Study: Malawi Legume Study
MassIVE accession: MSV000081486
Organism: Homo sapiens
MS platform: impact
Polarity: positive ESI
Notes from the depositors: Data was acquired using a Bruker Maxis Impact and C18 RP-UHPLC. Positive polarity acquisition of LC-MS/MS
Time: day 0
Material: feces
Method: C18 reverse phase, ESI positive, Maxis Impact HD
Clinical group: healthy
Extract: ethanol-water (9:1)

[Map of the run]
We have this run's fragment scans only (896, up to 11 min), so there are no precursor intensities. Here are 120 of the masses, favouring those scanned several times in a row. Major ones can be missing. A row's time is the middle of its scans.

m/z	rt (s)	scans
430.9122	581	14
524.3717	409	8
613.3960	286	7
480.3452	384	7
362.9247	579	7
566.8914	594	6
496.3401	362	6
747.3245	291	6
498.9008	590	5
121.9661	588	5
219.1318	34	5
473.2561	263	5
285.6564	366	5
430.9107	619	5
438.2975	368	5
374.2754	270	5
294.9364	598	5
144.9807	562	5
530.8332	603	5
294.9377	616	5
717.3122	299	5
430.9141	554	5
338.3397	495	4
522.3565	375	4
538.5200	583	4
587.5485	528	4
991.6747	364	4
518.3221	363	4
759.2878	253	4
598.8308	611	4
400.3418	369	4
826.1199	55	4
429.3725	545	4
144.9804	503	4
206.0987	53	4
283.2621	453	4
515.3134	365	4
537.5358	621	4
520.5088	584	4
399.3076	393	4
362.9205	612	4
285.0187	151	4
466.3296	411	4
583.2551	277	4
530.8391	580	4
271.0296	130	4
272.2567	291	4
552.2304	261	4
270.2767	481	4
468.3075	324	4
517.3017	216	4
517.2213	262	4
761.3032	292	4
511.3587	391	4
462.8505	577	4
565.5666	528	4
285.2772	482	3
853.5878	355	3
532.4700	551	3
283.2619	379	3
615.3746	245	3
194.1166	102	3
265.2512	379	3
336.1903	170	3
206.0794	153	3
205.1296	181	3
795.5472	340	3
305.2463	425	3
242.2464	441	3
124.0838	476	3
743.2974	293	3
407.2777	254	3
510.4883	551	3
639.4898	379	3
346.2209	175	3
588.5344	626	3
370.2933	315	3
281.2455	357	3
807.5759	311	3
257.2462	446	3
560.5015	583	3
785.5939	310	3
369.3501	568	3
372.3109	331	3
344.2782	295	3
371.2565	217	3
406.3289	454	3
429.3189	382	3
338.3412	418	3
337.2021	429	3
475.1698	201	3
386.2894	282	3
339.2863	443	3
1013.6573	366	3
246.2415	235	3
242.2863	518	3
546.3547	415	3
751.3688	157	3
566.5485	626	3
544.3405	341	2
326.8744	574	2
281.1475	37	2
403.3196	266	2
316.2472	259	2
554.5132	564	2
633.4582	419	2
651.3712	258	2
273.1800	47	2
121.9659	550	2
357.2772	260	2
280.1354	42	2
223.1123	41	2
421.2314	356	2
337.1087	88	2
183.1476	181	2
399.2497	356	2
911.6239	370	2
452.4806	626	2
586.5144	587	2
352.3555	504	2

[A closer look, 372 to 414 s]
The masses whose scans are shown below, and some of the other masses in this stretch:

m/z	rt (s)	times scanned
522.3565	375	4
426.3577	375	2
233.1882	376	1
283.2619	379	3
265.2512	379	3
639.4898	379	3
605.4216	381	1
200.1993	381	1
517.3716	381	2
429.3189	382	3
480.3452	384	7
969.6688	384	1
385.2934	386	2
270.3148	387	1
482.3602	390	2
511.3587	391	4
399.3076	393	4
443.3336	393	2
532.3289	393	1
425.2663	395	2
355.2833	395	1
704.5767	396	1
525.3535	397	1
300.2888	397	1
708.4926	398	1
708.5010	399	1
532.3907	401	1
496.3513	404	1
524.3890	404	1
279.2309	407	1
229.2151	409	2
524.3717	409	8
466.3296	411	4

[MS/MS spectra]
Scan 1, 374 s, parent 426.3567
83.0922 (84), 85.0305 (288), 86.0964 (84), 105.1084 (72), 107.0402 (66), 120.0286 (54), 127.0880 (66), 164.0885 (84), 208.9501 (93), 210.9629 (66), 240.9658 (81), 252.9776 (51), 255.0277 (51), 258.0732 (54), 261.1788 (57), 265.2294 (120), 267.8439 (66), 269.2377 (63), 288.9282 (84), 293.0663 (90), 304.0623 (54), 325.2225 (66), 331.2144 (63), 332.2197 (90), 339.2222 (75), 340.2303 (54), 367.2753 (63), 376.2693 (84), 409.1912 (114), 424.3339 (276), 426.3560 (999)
The ion is C25H48NO4+. A better scan would help confirm this.

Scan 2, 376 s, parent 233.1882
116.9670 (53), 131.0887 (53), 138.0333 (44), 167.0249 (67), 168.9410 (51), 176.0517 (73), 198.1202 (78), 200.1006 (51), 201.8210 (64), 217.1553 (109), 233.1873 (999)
Tentative composition C16H25O+. A better scan would help confirm this.

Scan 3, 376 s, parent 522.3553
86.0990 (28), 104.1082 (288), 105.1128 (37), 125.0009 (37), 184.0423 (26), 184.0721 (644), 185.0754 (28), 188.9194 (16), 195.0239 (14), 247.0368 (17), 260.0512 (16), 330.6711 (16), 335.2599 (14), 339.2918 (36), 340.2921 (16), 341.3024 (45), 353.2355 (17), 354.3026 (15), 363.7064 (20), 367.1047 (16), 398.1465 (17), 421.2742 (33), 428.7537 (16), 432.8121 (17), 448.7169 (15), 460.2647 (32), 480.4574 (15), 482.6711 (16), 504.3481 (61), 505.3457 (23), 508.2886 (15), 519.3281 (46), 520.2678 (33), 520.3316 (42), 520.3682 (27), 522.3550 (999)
The ion is C26H53NO7P+. A better scan would help confirm this.
Assigned peaks: 522.3550 C26H53NO7P+ precursor | 341.3024 C21H41O3+ (C5H12NO4P lost) | 184.0721 C5H15NO4P+

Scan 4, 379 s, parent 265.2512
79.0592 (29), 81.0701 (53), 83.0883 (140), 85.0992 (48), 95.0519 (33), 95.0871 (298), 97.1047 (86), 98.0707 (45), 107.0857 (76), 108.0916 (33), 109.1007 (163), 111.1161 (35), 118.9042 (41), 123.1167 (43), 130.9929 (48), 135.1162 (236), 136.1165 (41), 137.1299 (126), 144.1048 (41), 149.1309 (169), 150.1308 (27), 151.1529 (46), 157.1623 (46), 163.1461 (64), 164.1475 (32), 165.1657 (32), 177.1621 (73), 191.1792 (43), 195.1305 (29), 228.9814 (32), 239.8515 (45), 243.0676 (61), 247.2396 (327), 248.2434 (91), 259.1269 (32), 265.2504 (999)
The ion is C18H33O+. A better scan would help confirm this.

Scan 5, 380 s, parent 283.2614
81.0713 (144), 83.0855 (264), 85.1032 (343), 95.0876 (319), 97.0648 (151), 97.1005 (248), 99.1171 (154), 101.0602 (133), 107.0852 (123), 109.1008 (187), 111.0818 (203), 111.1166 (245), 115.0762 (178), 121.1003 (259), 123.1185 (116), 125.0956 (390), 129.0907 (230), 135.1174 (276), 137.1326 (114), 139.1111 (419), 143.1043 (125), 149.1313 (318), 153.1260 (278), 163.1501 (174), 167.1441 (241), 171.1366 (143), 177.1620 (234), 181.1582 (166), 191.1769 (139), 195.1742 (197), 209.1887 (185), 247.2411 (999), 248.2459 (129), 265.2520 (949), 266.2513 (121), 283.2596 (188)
The ion is C18H35O2+.
Assigned peaks: 283.2596 C18H35O2+ precursor | 265.2520 C18H33O+ (H2O lost) | 247.2411 C18H31+ (2 H2O lost) | 209.1887 C14H25O+ (C4H10O lost) | 195.1742 C13H23O+ (C5H12O lost) | 181.1582 C12H21O+ (C6H14O lost) | 171.1366 C10H19O2+ (C8H16 lost) | 153.1260 C10H17O+ (C8H18O lost) | 149.1313 C11H17+ | 139.1111 C9H15O+ (C9H20O lost) | 137.1326 C10H17+ (C8H18O2 lost) | 135.1174 C10H15+ | 129.0907 C7H13O2+ (C11H22 lost) | 125.0956 C8H13O+ (C10H22O lost) | 121.1003 C9H13+ | 115.0762 C6H11O2+ (C12H24 lost) | 111.1166 C8H15+ (C10H20O2 lost) | 109.1008 C8H13+ (C10H22O2 lost) | 107.0852 C8H11+ | 101.0602 C5H9O2+ (C13H26 lost) | 99.1171 C7H15+ (C11H20O2 lost) | 97.1005 C7H13+ (C11H22O2 lost) | 97.0648 C6H9O+ (C12H26O lost) | 83.0855 C6H11+

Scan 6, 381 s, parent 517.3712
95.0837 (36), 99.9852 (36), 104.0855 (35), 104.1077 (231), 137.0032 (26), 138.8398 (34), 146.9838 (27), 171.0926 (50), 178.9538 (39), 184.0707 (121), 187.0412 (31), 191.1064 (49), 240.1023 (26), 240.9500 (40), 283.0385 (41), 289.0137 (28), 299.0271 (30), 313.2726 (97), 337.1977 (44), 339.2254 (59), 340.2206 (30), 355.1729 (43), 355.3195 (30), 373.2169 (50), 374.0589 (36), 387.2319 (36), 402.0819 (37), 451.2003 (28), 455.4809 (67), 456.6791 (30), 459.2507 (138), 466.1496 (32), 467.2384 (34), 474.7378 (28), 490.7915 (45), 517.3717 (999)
Precursor loses C6H10O5 to 355.3195. Small ions: 104.1077 C5H14NO+. Commonly read as 104.1077 (choline), though other structures fit.

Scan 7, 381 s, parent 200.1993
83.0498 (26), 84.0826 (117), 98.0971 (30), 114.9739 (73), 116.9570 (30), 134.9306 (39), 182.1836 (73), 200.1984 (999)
The ion is C12H26NO+. A better scan would help confirm this.

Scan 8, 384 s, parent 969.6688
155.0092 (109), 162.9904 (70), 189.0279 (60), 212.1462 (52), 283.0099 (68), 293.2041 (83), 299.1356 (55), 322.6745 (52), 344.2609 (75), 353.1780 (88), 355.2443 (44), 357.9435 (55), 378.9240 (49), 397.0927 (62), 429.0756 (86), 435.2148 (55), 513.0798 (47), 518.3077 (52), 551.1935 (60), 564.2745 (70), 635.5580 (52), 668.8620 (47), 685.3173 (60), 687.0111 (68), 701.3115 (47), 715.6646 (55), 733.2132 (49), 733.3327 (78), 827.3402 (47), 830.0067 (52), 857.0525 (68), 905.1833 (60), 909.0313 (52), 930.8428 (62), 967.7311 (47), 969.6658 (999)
The ion is C48H98NaO17+. This ion alone may not settle the call.

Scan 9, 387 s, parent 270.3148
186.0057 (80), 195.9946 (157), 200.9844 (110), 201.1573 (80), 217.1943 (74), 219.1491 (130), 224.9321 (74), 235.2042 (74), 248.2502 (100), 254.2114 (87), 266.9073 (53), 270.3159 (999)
Tentative composition C18H40N+.

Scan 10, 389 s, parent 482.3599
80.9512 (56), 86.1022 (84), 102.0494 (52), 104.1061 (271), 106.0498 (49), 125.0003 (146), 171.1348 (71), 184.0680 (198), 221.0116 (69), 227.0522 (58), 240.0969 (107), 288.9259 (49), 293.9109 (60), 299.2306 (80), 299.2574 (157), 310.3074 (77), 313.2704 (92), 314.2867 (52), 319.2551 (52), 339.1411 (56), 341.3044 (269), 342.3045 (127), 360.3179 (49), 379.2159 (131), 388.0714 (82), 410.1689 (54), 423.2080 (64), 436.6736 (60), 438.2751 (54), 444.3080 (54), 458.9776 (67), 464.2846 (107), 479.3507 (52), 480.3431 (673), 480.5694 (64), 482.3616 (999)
The ion is C24H53NO6P+. A better scan would help confirm this.

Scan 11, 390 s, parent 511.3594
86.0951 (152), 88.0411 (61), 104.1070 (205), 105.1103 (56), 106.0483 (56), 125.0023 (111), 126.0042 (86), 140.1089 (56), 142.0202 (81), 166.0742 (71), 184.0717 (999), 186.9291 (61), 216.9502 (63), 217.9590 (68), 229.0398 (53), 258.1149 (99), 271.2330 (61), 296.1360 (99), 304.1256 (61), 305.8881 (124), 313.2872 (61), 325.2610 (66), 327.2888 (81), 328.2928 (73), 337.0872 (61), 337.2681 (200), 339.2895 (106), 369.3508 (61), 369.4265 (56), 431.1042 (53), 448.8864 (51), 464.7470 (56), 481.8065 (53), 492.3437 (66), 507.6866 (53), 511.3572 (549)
Small ions: 106.0483 C3H8NO3+, 104.1070 C5H14NO+, 86.0951 C5H12N+. Commonly read as 104.1070 (choline), though other structures fit.

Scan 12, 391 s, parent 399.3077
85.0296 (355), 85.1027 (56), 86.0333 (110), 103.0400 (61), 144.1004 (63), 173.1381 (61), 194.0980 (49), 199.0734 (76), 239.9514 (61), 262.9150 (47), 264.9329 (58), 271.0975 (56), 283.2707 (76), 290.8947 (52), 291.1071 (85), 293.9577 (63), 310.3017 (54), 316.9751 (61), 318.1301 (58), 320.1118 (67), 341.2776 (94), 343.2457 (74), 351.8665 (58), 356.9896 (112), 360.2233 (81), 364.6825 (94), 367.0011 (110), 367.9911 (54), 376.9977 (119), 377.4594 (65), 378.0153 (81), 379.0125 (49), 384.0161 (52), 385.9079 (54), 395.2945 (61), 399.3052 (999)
Tentative composition C21H44NaO5+. This ion alone may not settle the call.

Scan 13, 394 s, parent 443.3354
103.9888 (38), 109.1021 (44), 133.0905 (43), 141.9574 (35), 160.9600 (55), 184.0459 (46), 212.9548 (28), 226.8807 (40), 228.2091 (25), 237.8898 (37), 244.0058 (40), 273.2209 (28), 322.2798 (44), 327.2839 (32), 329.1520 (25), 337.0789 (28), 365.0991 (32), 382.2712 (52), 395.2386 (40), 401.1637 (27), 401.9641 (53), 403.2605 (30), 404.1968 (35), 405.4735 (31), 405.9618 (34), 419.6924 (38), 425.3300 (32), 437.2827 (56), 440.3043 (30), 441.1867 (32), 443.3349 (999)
Tentative composition C23H48NaO6+. This ion alone may not settle the call.

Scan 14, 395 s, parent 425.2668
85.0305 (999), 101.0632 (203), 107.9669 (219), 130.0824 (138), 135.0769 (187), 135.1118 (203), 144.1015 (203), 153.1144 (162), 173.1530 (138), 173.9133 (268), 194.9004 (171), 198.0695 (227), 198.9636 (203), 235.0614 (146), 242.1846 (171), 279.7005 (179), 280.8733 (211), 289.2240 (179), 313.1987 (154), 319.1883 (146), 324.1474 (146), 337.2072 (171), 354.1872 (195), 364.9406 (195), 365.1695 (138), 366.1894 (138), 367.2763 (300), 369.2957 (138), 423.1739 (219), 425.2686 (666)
Tentative composition C27H37O4+. A better scan would help confirm this. Some main peaks are unassigned, so the spectrum may be mixed.

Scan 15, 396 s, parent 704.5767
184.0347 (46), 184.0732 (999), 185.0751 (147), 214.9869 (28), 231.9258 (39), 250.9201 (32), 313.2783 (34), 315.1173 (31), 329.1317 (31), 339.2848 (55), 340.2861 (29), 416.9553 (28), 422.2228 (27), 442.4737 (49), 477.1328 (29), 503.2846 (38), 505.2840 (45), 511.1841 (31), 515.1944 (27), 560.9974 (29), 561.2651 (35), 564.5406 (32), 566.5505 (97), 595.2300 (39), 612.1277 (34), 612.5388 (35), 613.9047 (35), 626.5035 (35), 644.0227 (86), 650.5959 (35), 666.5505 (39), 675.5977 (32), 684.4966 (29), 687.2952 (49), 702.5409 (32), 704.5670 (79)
A weak lead: SM 33:2;O2, C38H75N2O6P, [M+NH4]+. A better scan would help confirm this.
Assigned peaks: 704.5670 C38H79N3O6P+ precursor | 442.4737 C27H60N3O+ | 184.0732 C5H15NO4P+

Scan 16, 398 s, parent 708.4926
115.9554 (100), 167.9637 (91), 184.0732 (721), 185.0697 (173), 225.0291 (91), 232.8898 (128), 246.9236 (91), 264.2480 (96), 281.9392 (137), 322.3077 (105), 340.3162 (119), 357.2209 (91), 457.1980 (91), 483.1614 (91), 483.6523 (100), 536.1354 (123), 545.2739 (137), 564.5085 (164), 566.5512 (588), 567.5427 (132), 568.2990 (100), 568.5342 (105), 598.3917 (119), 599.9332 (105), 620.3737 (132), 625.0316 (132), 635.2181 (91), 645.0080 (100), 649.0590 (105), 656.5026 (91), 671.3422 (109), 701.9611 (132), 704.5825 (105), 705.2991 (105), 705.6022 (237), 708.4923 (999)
[M+H]+ of PC O-32:6, C40H70NO7P (rule-based lipid annotation). Only the total of carbons and double bonds is known.
Assigned peaks: 708.4923 C40H71NO7P+ precursor | 357.2209 C26H29O+ | 322.3077 C21H40NO+ | 225.0291 C10H10O4P+ | 184.0732 C5H15NO4P+

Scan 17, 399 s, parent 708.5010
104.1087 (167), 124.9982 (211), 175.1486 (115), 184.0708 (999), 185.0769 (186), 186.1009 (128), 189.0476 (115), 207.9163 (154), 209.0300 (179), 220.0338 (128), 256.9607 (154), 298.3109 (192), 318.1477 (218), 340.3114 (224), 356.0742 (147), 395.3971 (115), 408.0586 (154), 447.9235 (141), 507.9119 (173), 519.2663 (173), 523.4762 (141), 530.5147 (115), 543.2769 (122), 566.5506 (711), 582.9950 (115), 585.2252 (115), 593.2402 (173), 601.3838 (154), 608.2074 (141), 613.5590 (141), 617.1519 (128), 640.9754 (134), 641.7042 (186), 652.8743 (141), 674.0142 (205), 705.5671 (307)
ether phosphatidylcholine; PC O-32:6; C40H70NO7P; [M+H]+. Sum composition; the individual chains are not resolved.
Assigned peaks: 298.3109 C19H40NO+ | 175.1486 C13H19+ | 124.9982 C2H6O4P+

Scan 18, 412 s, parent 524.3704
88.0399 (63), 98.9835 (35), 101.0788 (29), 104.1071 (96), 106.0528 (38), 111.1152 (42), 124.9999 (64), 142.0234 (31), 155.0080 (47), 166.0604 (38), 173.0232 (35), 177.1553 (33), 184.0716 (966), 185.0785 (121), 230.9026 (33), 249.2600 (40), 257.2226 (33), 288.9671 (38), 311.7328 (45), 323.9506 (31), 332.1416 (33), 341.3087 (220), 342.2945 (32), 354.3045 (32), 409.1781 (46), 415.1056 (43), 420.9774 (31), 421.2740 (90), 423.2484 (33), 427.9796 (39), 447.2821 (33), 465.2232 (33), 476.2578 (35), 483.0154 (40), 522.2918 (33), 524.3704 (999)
Fragments are those of a lysophosphatidylcholine. Mass fits LPC 18:0, C26H54NO7P, as [M+H]+. The spectrum gives chain length, not branching or attachment site.
Assigned peaks: 524.3704 C26H55NO7P+ precursor | 184.0716 C5H15NO4P+ | 124.9999 C2H6O4P+ | 111.1152 C8H15+ | 104.1071 C5H14NO+ | 88.0399 C3H6NO2+

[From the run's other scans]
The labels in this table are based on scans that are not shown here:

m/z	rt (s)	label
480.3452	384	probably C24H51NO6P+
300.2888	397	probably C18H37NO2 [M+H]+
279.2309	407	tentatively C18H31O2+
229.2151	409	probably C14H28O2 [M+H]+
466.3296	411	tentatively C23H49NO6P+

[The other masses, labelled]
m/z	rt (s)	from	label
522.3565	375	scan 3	probably C26H53NO7P+
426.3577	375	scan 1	probably C25H48NO4+
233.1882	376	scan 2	tentatively C16H25O+
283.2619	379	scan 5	C18H35O2+
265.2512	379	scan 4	probably C18H33O+
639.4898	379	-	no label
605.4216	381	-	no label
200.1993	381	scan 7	probably C12H26NO+
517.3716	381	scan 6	no label
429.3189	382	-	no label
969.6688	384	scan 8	probably C48H98NaO17+
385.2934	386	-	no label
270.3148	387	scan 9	tentatively C18H40N+
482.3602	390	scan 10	probably C24H53NO6P+
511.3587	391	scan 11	no label
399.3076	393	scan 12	tentatively C21H44NaO5+
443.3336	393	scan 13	tentatively C23H48NaO6+
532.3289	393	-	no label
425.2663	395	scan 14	tentatively C27H37O4+ (the spectrum may be mixed)
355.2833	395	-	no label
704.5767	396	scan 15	tentatively SM 33:2;O2, C38H75N2O6P [M+NH4]+
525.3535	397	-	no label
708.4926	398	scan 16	PC O-32:6, C40H70NO7P [M+H]+
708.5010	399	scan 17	PC O-32:6, C40H70NO7P [M+H]+
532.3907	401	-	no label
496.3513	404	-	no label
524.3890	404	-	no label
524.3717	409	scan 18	LPC 18:0, C26H54NO7P [M+H]+